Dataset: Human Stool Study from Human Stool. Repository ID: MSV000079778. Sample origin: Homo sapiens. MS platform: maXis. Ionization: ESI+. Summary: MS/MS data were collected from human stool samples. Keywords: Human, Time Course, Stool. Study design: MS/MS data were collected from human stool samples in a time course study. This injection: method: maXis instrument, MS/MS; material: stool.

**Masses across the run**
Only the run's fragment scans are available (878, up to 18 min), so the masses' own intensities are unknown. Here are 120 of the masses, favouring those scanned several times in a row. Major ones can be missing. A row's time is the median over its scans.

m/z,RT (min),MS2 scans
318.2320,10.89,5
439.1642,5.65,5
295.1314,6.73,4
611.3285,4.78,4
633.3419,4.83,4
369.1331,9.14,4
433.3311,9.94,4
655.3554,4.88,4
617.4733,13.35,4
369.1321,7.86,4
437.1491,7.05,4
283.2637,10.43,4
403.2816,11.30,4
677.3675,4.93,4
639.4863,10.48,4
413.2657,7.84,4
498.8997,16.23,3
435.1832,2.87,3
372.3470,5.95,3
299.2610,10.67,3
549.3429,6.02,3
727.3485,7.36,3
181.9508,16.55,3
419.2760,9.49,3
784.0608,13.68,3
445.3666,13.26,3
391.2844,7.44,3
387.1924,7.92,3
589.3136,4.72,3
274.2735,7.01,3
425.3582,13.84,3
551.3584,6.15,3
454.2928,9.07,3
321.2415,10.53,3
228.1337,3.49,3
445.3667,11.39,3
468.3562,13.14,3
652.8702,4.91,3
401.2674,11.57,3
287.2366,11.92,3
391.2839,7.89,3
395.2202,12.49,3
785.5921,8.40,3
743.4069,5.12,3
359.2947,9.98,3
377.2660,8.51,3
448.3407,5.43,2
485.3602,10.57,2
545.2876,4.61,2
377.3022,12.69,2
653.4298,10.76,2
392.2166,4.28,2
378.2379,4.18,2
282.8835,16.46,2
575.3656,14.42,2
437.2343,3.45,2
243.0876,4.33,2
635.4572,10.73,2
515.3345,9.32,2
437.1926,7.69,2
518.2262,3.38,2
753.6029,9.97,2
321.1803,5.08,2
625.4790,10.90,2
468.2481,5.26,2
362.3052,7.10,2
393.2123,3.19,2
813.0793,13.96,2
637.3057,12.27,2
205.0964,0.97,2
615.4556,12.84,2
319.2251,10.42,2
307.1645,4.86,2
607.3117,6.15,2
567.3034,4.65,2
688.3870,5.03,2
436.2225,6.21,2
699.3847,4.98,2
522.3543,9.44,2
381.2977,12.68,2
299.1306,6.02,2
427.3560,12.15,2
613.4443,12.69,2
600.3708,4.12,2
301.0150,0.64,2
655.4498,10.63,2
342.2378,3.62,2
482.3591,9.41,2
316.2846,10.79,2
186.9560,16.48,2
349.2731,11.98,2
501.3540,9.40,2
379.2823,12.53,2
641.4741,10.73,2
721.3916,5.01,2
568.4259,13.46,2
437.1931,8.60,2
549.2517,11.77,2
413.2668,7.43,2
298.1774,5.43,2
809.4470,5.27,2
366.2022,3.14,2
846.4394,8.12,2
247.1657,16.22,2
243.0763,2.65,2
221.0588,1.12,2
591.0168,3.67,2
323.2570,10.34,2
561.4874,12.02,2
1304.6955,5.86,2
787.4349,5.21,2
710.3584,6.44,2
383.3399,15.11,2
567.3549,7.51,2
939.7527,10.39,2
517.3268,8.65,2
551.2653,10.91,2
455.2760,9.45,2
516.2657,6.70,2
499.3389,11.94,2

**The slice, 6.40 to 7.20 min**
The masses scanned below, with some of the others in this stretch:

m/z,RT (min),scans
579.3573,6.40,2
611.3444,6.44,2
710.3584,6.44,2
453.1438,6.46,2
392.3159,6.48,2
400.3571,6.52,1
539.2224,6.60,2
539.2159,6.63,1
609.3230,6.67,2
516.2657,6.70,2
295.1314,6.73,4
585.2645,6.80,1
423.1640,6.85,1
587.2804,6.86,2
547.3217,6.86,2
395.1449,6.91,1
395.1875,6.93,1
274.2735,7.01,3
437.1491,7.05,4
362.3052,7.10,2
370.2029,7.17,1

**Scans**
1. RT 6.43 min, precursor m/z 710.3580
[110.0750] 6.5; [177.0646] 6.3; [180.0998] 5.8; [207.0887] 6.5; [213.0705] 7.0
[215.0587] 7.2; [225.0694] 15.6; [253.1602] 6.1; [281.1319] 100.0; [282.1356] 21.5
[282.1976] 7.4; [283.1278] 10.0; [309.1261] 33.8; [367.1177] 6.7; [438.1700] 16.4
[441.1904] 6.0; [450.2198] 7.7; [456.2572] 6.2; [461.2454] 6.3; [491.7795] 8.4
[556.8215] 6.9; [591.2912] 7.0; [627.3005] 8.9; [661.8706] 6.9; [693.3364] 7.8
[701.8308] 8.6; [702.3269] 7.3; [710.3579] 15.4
Ranked ion formulas (unconfirmed): C32H56NO16+, score 0.16.

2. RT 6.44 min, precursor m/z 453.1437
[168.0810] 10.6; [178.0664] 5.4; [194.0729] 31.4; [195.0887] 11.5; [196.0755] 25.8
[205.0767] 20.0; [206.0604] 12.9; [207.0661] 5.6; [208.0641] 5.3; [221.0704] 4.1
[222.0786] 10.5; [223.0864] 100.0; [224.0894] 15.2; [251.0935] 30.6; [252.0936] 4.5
C22H22ClN6O3+; most likely C22H21ClN6O3 as [M+H]+. No structure assigned. (p = 0.94). Class: Benzene and substituted derivatives.
Assigned peaks:
  m/z 168.0810 C12H10N+
  m/z 178.0664 C13H8N+
  m/z 205.0767 C14H9N2+
  m/z 206.0604 C14H8NO+
  m/z 208.0641 C10H11ClN3+
Possible structures for C22H21ClN6O3 [M+H]+ (probability):
  CCCCc1nc(Cl)c(C(=O)O)n1Cc1ccc(-c2ccccc2-c2nn[nH]n2)c(O)c1 (in silico) (0.09)
  CCCCc1nc(Cl)c(C(=O)O)n1Cc1ccc(-c2ccc(O)cc2-c2nn[nH]n2)cc1 (0.08)
  CCCCc1nc(Cl)c(C(=O)O)n1Cc1ccc(-c2cc(O)ccc2-c2nn[nH]n2)cc1 (in silico) (0.04)
  not listed (0.79)

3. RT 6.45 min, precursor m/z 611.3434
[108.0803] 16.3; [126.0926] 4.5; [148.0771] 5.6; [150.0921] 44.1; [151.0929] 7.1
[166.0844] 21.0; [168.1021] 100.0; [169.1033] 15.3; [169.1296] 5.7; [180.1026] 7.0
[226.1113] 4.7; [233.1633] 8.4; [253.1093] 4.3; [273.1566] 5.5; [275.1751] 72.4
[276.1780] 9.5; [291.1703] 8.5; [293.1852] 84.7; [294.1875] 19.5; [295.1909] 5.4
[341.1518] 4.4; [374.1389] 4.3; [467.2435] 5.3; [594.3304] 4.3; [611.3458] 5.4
C33H47N4O7+; most likely C33H46N4O7 as [M+H]+. No structure assigned. (p = 0.82). Class: Tetrapyrroles and derivatives.
Assigned peaks:
  m/z 108.0803 C7H10N+
  m/z 126.0926 C7H12NO+
  m/z 148.0771 C9H10NO+
  m/z 150.0921 C9H12NO+
  m/z 168.1021 C9H14NO2+
  m/z 180.1026 C10H14NO2+
  m/z 273.1566 C11H21N4O4+
  m/z 275.1751 C16H23N2O2+
  m/z 291.1703 C16H23N2O3+
  m/z 293.1852 C16H25N2O3+
  m/z 341.1518 C19H21N2O4+
  m/z 467.2435 C28H35O6+ (loss of C5H12N4O)
  m/z 611.3458 C33H47N4O7+ precursor

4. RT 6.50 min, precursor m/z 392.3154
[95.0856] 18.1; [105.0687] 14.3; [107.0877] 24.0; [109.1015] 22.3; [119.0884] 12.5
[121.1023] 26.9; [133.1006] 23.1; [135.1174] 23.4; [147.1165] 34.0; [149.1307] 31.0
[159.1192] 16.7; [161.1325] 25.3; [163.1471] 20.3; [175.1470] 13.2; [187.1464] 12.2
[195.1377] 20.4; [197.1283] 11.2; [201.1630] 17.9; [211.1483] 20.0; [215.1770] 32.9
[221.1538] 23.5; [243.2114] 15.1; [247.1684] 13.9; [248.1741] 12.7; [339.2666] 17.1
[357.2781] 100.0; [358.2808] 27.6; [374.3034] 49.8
Ion formula C24H42NO3+; adduct and structure open. (p = 1.00). Class: Steroids and steroid derivatives.
Assigned peaks:
  m/z 95.0856 C7H11+
  m/z 109.1015 C8H13+
  m/z 121.1023 C9H13+
  m/z 133.1006 C10H13+
  m/z 135.1174 C10H15+
  m/z 147.1165 C11H15+
  m/z 161.1325 C12H17+
  m/z 195.1377 C12H19O2+ (loss of C12H23NO)
  m/z 201.1630 C15H21+ (loss of C9H21NO3)
  m/z 211.1483 C16H19+
  m/z 221.1538 C14H21O2+ (loss of C10H21NO)
  m/z 243.2114 C18H27+ (loss of C6H15NO3)
  m/z 247.1684 C16H23O2+ (loss of C8H19NO)
  m/z 357.2781 C24H37O2+ (loss of H2O + NH3)

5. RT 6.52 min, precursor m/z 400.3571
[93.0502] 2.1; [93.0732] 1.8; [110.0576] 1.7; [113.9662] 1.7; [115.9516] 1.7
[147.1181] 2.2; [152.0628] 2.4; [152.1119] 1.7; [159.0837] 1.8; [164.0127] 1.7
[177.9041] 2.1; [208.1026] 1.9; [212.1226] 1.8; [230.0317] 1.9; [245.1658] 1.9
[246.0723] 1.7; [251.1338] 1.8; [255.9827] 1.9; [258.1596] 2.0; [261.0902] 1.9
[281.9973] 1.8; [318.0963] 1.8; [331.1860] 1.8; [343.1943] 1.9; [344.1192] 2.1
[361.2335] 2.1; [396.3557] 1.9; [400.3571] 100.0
Best ion formula, uncertain: C27H46NO+.

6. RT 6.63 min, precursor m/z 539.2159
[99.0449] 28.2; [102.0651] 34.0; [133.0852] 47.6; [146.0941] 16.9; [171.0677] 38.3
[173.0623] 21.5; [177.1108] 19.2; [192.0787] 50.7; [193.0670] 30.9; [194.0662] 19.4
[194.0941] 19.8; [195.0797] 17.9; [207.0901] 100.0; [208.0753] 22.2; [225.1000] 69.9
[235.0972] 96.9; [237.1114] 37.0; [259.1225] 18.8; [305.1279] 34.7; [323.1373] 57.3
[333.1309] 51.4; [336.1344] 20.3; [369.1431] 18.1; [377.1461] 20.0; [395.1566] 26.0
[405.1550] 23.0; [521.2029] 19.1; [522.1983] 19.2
Ion C25H28FN8O5+; neutral C25H27FN8O5, RDBE 16; structure open.
Assigned peaks:
  m/z 99.0449 C5H7O2+
  m/z 173.0623 C8H10FO3+
  m/z 193.0670 C11H10FO2+
  m/z 207.0901 C6H12FN4O3+
  m/z 377.1461 C18H17N8O2+ (loss of C7H11FO3)
  m/z 395.1566 C18H19N8O3+ (loss of C7H9FO2)

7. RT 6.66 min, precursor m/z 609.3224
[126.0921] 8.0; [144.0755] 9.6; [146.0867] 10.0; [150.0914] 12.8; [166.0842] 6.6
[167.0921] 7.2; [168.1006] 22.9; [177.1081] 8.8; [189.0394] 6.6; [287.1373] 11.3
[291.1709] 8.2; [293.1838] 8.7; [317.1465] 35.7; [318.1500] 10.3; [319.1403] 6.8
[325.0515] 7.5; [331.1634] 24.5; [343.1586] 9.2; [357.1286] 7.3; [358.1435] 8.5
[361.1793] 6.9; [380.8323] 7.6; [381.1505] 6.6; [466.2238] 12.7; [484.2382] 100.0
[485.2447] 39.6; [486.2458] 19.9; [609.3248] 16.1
Best ion formula, uncertain: C33H45N4O7+. This scan alone may not settle the call. (p = 0.72).
Assigned peaks:
  m/z 126.0921 C7H12NO+
  m/z 150.0914 C9H12NO+
  m/z 168.1006 C7H12N4O+•
  m/z 189.0394 C7H9O6+
  m/z 291.1709 C16H23N2O3+
  m/z 293.1838 C11H25N4O5+
  m/z 317.1465 C12H21N4O6+
  m/z 319.1403 C15H19N4O4+
  m/z 331.1634 C13H23N4O6+
  m/z 466.2238 C27H32NO6+ (loss of C6H13N3O)
  m/z 484.2382 C30H32N2O4+•
  m/z 485.2447 C30H33N2O4+
  m/z 486.2458 C25H34N4O6+•
  m/z 609.3248 C33H45N4O7+ precursor

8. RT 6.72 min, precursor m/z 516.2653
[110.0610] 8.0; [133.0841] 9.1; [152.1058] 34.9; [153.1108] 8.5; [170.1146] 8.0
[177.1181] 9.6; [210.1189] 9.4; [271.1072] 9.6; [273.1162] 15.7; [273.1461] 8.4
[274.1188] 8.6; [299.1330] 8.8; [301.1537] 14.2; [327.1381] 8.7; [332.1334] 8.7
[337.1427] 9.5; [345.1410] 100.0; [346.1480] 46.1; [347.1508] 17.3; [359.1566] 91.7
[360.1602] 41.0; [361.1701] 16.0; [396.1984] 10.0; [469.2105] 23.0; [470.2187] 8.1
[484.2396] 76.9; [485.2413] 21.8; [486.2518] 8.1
Mass differences fit CH4O to 484.2396. Small ions: 110.0610 C6H8NO+.

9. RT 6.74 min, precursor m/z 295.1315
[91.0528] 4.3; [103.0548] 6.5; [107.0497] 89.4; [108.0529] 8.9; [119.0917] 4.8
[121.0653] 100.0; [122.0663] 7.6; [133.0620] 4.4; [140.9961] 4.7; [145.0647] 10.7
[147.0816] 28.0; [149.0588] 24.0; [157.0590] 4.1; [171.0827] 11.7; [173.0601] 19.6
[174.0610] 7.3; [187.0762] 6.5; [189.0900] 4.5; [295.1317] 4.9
C19H19O3+; most likely C19H18O3 as [M+H]+. No structure assigned. (p = 0.71).
Assigned peaks:
  m/z 103.0548 C8H7+ (loss of C11H12O3)
  m/z 107.0497 C7H7O+ (loss of C12H12O2)
  m/z 121.0653 C8H9O+ (loss of C11H10O2)
  m/z 145.0647 C10H9O+ (loss of C9H10O2)
  m/z 147.0816 C10H11O+ (loss of C9H8O2)
  m/z 173.0601 C11H9O2+ (loss of C8H10O)
  m/z 187.0762 C12H11O2+ (loss of C7H8O)
  m/z 295.1317 C19H19O3+ precursor

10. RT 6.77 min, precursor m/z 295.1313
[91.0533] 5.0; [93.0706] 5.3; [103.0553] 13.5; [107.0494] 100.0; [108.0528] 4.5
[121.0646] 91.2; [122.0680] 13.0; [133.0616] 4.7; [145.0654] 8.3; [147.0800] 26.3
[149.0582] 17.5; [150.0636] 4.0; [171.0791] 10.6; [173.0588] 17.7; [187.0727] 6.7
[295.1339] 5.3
C19H19O3+; most likely C19H18O3 as [M+H]+. No structure assigned. (p = 0.73).
Assigned peaks:
  m/z 91.0533 C7H7+
  m/z 93.0706 C7H9+
  m/z 103.0553 C8H7+ (loss of C11H12O3)
  m/z 107.0494 C7H7O+ (loss of C12H12O2)
  m/z 121.0646 C8H9O+ (loss of C11H10O2)
  m/z 145.0654 C10H9O+ (loss of C9H10O2)
  m/z 147.0800 C10H11O+ (loss of C9H8O2)
  m/z 295.1339 C19H19O3+ precursor

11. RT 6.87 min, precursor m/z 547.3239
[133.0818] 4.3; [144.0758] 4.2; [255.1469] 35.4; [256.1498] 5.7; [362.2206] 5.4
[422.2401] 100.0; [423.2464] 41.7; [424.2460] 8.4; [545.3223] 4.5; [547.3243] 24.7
C32H43N4O4+; most likely C32H42N4O4 as [M+H]+. No structure assigned.

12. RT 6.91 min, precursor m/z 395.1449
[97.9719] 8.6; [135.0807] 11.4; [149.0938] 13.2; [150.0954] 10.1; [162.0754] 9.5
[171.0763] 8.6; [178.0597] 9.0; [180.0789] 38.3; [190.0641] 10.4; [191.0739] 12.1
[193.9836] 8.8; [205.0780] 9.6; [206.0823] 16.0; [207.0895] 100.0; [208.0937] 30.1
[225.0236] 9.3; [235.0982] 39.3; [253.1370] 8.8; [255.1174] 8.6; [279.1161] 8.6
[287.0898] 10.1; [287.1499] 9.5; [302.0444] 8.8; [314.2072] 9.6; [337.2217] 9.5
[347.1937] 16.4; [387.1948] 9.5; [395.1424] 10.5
Ranked ion formulas (unconfirmed): C18H23N2O8+, score 0.33.

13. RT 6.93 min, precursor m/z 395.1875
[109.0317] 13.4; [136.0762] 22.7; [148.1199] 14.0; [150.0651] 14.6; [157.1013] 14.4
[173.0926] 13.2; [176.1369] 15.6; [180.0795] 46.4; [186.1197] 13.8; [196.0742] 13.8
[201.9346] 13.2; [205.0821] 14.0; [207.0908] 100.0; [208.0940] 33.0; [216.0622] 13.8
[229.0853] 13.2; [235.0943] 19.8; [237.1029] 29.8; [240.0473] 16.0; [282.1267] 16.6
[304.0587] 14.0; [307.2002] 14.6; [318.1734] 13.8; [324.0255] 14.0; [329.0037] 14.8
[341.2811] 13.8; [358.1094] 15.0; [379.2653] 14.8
Small ions: 157.1013 C12H13+.

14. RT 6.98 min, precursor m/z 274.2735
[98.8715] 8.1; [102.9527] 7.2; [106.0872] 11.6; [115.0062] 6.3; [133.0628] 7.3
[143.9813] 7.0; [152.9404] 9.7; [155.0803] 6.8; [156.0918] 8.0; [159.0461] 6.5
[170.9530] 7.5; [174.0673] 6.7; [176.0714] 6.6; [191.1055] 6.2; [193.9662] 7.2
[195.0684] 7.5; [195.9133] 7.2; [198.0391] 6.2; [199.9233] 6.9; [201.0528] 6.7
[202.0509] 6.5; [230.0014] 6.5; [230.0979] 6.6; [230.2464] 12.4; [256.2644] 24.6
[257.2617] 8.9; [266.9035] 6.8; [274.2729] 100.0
Ion formula C16H36NO2+; adduct and structure open.

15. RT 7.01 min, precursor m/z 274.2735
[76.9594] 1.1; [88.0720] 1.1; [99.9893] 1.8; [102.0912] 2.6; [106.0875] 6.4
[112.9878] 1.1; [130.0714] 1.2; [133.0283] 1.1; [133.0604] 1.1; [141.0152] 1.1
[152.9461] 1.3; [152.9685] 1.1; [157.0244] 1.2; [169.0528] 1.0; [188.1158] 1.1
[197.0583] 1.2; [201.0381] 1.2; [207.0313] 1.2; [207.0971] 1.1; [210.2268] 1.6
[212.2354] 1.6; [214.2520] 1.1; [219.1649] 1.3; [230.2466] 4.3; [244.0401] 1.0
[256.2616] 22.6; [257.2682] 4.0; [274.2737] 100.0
C16H36NO2+; most likely C16H35NO2 as [M+H]+. No structure assigned.

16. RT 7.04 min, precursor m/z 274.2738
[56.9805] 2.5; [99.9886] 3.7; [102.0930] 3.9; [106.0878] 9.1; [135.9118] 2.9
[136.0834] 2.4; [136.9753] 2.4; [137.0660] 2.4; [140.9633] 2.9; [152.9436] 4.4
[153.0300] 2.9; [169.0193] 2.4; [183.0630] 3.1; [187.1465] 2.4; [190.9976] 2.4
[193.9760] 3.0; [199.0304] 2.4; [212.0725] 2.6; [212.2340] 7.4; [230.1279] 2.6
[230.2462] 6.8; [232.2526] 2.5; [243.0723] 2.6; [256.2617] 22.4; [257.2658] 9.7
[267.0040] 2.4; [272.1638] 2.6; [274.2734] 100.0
Ion formula C16H36NO2+; adduct and structure open.

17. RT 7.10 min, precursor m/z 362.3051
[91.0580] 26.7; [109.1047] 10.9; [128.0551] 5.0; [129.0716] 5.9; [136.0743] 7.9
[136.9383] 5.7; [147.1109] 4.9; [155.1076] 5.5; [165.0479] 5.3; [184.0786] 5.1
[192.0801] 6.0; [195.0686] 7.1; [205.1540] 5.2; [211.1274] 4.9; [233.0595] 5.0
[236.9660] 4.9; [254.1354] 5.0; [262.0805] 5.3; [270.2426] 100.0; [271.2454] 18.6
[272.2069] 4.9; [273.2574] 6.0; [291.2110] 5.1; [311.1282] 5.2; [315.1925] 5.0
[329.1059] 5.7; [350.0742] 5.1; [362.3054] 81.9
Ion formula C23H40NO2+; adduct and structure open. (p = 0.96).
Assigned peaks:
  m/z 155.1076 C9H15O2+
  m/z 270.2426 C16H32NO2+ (loss of C7H8)
  m/z 273.2574 C20H33+ (loss of C3H7NO2)
  m/z 362.3054 C23H40NO2+ precursor

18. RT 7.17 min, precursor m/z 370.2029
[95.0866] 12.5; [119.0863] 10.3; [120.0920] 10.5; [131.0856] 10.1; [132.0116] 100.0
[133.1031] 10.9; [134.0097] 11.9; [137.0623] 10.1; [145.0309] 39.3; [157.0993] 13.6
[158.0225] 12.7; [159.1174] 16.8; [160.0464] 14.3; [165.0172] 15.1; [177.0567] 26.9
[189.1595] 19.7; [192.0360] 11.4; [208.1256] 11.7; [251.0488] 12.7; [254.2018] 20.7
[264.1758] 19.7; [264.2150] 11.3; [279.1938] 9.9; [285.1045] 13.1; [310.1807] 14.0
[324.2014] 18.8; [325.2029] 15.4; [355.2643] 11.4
Best ion formula, uncertain: C19H32NO4S+. This scan alone may not settle the call.

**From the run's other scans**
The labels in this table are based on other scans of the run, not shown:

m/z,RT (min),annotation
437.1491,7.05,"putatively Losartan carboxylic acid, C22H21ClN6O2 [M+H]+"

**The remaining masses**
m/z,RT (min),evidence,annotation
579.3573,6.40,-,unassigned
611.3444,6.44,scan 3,probably C33H46N4O7 [M+H]+
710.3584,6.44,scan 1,unassigned
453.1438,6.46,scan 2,probably C22H21ClN6O3 [M+H]+
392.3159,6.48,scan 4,C24H42NO3+
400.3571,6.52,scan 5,tentatively C27H46NO+
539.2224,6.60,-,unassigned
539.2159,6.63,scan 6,C25H28FN8O5+
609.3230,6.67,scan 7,tentatively C33H45N4O7+
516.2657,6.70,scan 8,unassigned
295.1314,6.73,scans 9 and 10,probably C19H18O3 [M+H]+
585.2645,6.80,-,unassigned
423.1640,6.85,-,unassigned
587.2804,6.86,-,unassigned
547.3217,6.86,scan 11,probably C32H42N4O4 [M+H]+
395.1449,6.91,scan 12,unassigned
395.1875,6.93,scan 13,unassigned
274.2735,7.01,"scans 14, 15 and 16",probably C16H35NO2 [M+H]+
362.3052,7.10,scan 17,C23H40NO2+
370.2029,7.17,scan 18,tentatively C19H32NO4S+